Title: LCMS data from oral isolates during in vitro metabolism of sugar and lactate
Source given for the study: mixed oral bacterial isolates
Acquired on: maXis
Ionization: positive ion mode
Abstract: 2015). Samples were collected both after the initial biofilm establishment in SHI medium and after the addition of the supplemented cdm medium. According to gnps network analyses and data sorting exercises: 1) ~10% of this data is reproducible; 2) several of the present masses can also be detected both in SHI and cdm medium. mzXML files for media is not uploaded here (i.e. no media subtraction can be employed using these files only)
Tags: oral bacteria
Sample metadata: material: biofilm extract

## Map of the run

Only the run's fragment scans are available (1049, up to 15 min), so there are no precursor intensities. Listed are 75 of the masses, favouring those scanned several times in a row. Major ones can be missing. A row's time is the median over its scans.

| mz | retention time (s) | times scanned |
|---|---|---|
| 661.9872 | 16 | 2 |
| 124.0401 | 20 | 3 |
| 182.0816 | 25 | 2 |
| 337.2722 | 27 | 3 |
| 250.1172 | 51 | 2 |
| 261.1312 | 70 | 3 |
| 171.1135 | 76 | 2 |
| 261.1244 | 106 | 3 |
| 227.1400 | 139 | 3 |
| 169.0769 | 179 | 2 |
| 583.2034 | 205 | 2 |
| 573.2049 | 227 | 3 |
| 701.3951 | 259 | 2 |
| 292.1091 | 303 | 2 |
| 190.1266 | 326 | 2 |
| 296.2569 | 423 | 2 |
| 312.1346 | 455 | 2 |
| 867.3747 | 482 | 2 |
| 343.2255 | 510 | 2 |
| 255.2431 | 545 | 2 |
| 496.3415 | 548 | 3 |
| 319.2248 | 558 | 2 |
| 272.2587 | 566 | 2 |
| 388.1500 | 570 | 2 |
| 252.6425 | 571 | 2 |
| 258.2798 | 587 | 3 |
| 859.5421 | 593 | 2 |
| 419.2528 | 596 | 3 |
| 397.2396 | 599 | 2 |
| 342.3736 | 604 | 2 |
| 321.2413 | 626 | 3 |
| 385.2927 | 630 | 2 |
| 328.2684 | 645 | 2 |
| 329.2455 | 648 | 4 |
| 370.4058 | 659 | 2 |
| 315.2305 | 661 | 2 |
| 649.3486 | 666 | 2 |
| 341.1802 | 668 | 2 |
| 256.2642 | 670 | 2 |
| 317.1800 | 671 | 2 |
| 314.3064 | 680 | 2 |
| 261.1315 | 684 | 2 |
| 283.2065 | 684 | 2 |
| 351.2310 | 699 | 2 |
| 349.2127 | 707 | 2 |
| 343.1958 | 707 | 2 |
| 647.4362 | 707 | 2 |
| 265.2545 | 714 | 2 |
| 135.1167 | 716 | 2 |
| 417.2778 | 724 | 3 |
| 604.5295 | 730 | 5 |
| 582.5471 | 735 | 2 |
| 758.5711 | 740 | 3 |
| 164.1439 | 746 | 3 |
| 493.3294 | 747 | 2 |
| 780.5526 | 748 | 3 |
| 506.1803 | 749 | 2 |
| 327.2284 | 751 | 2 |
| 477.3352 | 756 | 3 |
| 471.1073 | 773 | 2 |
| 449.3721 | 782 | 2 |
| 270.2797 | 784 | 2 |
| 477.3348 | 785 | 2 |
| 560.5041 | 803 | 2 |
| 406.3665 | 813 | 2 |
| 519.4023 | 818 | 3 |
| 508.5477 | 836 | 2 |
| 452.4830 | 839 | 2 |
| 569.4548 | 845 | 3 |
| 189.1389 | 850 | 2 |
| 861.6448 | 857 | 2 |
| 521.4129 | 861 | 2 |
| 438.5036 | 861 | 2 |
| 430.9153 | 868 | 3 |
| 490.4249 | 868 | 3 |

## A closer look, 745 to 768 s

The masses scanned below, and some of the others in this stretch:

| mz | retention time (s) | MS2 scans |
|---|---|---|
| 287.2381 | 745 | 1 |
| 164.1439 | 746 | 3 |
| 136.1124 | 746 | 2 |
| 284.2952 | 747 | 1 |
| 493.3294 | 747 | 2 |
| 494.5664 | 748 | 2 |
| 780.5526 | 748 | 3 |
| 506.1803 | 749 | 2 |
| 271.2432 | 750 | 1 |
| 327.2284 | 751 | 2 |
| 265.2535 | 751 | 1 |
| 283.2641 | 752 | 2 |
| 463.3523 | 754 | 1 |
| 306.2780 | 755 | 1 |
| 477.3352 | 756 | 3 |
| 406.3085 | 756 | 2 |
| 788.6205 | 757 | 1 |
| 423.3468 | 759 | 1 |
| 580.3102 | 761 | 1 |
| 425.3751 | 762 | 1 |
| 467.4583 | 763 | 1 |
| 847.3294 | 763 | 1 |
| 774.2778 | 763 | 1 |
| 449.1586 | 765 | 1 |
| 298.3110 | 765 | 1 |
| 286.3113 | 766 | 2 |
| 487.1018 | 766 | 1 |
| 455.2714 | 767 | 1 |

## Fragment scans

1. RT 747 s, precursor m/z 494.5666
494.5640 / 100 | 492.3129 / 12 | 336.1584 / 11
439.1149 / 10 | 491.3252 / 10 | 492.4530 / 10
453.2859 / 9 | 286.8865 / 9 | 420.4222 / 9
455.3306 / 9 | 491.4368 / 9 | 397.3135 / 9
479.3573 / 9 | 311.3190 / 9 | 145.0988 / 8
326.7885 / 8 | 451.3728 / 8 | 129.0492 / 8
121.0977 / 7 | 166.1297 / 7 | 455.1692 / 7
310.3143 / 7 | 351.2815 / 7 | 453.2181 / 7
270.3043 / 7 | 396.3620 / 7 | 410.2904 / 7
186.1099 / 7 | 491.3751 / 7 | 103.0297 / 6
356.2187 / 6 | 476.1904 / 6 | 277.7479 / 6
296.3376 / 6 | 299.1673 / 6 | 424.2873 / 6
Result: Ion formula probably C34H72N+. A better scan would help confirm this.

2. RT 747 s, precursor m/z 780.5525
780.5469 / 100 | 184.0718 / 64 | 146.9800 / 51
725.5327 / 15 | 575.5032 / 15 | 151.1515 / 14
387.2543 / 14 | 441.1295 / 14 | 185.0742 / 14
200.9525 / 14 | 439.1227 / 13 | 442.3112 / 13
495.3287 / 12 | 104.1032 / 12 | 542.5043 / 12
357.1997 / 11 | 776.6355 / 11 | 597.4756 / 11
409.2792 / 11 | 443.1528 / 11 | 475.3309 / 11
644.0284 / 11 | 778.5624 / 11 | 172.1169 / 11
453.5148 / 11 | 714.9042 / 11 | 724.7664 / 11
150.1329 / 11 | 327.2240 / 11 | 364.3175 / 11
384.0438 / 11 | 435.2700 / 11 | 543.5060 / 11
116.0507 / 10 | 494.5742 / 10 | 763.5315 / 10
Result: Ion formula C42H80NNaO8P+; adduct and structure open. Another ion of the same compound would help confirm this.

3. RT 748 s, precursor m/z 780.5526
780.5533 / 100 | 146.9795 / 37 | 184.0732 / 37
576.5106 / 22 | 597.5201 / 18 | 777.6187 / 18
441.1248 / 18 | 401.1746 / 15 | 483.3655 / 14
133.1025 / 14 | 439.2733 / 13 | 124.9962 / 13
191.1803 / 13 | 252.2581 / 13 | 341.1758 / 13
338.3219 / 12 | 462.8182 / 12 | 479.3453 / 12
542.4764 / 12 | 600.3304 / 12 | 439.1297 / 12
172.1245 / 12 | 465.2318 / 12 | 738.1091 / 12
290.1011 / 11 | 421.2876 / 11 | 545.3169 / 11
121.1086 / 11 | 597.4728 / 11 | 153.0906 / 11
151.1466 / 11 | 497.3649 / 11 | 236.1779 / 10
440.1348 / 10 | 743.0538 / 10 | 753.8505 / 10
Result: Ion formula probably C44H79NO8P+. A better scan would help confirm this.

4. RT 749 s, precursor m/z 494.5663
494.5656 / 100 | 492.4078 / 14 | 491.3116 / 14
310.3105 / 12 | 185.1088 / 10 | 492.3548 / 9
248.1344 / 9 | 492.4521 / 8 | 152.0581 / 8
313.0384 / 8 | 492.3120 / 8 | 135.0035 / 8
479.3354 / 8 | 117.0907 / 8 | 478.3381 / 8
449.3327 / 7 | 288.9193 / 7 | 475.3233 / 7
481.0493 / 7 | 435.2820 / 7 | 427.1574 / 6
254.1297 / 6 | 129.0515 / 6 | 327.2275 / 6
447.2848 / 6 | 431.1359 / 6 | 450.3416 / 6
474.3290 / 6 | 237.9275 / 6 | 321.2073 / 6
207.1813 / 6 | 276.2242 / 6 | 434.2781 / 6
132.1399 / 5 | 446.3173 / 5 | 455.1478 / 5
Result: Ion formula probably C34H72N+. A better scan would help confirm this.

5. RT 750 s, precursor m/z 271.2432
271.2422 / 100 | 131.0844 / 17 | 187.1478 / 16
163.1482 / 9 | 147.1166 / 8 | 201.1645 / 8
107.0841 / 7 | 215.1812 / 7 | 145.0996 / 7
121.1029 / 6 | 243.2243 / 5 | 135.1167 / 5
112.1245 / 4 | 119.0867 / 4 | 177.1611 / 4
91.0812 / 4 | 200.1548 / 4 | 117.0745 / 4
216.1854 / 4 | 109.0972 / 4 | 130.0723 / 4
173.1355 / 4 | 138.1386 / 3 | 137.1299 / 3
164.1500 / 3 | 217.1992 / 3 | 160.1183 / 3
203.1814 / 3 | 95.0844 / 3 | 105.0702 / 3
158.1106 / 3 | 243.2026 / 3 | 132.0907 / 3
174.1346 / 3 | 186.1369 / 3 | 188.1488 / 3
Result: Ion formula C20H31+; adduct and structure open.
Fragment ions: 95.0844 C7H11+; 105.0702 C8H9+; 107.0841 C8H11+; 119.0867 C9H11+; 131.0844 C10H11+; 135.1167 C10H15+; 145.0996 C11H13+; 147.1166 C11H15+; 163.1482 C12H19+; 187.1478 C14H19+; 201.1645 C15H21+; 215.1812 C16H23+; 271.2422 precursor

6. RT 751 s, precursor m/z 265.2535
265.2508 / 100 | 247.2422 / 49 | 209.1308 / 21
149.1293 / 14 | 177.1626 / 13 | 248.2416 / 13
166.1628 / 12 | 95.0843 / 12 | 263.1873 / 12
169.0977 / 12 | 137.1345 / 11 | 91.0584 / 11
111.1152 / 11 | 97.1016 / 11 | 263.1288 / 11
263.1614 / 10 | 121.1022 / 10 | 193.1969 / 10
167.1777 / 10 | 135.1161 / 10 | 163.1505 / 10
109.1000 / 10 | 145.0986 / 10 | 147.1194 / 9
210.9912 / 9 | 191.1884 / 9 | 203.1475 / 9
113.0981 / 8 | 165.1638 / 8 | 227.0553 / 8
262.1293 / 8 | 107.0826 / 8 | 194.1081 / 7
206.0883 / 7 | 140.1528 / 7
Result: Ion formula probably C18H33O+.

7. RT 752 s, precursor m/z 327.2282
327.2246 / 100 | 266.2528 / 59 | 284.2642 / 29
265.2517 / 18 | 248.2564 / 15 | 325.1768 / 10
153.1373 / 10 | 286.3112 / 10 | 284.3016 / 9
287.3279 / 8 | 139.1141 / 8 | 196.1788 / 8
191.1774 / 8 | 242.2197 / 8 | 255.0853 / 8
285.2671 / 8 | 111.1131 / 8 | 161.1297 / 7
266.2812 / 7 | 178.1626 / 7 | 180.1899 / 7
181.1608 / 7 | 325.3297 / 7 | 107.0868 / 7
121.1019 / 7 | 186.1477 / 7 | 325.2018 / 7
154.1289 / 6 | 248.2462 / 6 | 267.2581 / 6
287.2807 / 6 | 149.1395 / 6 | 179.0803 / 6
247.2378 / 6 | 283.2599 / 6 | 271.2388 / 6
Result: By mass alone: 149.1395 C5H17N4O+, 121.1019 C9H13+, 107.0868 C8H11+. Formula: undetermined. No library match.

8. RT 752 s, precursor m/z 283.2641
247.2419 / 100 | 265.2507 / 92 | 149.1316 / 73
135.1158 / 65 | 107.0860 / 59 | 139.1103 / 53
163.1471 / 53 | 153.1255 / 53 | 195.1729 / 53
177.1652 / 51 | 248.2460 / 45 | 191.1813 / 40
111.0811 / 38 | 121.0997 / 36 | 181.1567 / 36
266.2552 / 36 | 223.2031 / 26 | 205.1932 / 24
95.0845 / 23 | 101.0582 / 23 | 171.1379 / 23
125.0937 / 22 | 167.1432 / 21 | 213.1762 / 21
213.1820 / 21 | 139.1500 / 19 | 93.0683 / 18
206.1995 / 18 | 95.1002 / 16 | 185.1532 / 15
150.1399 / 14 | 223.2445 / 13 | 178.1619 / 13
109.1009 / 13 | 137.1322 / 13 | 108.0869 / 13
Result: Ion formula C18H35O2+; adduct and structure open.
Fragment ions: 93.0683 C7H9+; 95.0845 C7H11+; 101.0582 C5H9O2+; 107.0860 C8H11+; 109.1009 C8H13+; 111.0811 C7H11O+; 121.0997 C9H13+; 135.1158 C10H15+; 137.1322 C10H17+; 139.1103 C9H15O+; 149.1316 C11H17+; 153.1255 C10H17O+; 167.1432 C11H19O+; 171.1379 C10H19O2+; 181.1567 C12H21O+; 185.1532 C11H21O2+; 195.1729 C13H23O+; 205.1932 C15H25+; 213.1820 C13H25O2+; 223.2031 C15H27O+; 247.2419 C18H31+; 265.2507 C18H33O+

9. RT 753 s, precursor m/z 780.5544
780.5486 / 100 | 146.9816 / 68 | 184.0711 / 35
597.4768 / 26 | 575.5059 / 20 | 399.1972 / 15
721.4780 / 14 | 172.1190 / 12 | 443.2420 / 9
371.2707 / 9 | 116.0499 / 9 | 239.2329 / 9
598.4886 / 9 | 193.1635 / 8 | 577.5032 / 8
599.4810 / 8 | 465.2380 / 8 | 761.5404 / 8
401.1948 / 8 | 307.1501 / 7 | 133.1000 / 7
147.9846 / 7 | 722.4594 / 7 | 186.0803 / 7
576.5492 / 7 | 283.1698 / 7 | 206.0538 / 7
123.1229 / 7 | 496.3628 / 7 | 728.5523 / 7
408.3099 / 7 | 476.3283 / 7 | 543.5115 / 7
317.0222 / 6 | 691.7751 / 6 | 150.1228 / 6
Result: Ion formula probably C44H79NO8P+.
Fragment ions: 116.0499 C8H6N+; 133.1000 C10H13+; 184.0711 C5H15NO4P+; 283.1698 C19H23O2+; 408.3099 C24H42NO4+; 465.2380 C25H38O6P+; 476.3283 C28H47NO3P+; 543.5115 C37H67O2+; 575.5059 C37H67O4+; 721.4780 C41H70O8P+; 780.5486 precursor

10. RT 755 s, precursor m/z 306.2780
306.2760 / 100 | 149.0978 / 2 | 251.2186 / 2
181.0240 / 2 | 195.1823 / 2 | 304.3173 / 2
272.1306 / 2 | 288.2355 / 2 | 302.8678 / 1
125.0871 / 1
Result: Ion formula probably C18H37NNaO+. Another ion of the same compound would help confirm this.

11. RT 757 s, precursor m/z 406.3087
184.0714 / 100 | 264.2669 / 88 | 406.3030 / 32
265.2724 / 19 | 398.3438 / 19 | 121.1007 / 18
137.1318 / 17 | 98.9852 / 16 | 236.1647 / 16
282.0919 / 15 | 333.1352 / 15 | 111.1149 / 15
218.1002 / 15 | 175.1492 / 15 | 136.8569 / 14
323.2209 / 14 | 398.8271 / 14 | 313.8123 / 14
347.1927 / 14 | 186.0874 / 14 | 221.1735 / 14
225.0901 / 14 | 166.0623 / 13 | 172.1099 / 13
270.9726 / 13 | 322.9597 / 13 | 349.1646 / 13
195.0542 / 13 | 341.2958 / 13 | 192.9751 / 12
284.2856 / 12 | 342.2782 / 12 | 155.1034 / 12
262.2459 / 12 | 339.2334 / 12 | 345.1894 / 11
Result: By mass alone: 111.1149 C8H15+. Ranked ion formulas (unconfirmed): C21H45NO4P+, score 0.39. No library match.

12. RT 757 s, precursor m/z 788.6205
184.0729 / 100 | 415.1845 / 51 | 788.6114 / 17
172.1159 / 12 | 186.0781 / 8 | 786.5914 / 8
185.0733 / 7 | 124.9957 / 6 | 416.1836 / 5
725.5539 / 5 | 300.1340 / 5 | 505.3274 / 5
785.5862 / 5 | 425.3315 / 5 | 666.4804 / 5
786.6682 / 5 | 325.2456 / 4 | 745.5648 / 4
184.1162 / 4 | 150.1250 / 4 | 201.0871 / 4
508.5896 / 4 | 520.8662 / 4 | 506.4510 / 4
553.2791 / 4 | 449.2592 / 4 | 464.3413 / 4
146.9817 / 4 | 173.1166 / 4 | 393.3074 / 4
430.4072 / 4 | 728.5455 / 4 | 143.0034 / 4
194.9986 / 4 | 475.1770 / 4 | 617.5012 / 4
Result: C44H87NO8P+; most likely C44H86NO8P as [M+H]+. No structure assigned. Class: Glycerophospholipids.
Fragment ions: 184.0729 C5H15NO4P+; 201.0871 C6H18O5P+; 505.3274 C26H50O7P+; 725.5539 C42H78O7P+; 745.5648 C42H82O8P+; 788.6114 precursor

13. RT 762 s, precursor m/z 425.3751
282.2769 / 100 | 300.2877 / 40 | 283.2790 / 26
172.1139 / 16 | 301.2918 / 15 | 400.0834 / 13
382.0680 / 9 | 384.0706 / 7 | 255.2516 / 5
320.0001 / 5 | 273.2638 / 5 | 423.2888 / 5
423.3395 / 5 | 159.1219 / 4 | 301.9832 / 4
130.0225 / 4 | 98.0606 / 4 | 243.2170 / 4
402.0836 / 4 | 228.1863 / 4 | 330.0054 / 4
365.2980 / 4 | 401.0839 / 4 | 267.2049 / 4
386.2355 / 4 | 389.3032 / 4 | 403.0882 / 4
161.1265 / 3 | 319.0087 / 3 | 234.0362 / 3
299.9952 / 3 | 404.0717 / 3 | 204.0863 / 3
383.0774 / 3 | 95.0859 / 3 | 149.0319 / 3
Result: C25H49N2O3+; most likely C25H48N2O3 as [M+H]+. No structure assigned.
Fragment ions: 98.0606 C5H8NO+; 282.2769 C18H36NO+; 300.2877 C18H38NO2+

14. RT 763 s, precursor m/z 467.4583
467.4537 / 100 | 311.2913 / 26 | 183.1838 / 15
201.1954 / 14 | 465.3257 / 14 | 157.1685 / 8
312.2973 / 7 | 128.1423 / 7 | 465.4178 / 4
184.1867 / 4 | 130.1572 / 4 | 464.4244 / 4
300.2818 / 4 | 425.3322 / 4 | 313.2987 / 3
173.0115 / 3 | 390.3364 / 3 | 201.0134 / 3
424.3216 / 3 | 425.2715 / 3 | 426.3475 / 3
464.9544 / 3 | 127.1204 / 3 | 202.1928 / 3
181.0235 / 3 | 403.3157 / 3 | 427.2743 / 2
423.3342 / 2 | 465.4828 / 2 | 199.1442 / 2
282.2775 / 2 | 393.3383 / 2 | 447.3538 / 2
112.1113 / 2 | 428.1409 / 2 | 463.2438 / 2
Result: By mass alone: 157.1685 C9H21N2+, 130.1572 C8H20N+, 128.1423 C8H18N+, 112.1113 C7H14N+. Ranked ion formulas (unconfirmed): C29H59N2O2+, score 0.31. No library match.

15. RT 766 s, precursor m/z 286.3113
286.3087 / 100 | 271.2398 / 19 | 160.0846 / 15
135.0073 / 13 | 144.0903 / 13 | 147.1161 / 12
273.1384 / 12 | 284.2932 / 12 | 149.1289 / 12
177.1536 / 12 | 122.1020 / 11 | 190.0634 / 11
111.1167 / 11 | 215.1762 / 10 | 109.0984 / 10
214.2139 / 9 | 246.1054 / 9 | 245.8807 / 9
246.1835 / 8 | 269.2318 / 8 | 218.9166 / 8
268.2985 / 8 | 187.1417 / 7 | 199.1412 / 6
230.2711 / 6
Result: Ion formula probably C18H40NO+. A better scan would help confirm this.

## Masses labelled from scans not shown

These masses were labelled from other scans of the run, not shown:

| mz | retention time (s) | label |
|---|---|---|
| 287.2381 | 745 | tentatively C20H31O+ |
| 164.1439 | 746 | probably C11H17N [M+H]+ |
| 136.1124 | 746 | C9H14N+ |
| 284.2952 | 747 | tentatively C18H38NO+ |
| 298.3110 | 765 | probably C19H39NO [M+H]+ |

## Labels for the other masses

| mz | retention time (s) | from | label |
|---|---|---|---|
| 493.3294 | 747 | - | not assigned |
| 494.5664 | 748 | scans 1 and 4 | tentatively C34H72N+ |
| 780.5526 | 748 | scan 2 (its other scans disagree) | probably C42H80NNaO8P+ |
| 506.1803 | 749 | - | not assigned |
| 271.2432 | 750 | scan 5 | C20H31+ |
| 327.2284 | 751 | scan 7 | not assigned |
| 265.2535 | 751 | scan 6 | tentatively C18H33O+ |
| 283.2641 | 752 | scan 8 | C18H35O2+ |
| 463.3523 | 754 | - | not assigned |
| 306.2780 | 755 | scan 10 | tentatively C18H37NNaO+ |
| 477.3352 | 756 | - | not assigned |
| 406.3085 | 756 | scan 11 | not assigned |
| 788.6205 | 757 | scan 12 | probably C44H86NO8P [M+H]+ |
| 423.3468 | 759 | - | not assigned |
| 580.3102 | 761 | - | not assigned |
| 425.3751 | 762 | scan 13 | probably C25H48N2O3 [M+H]+ |
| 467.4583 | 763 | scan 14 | not assigned |
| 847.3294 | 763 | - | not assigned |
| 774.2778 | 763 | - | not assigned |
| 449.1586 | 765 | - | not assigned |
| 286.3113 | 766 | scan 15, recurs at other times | tentatively C18H40NO+ (perhaps background, or a peak's tail) |
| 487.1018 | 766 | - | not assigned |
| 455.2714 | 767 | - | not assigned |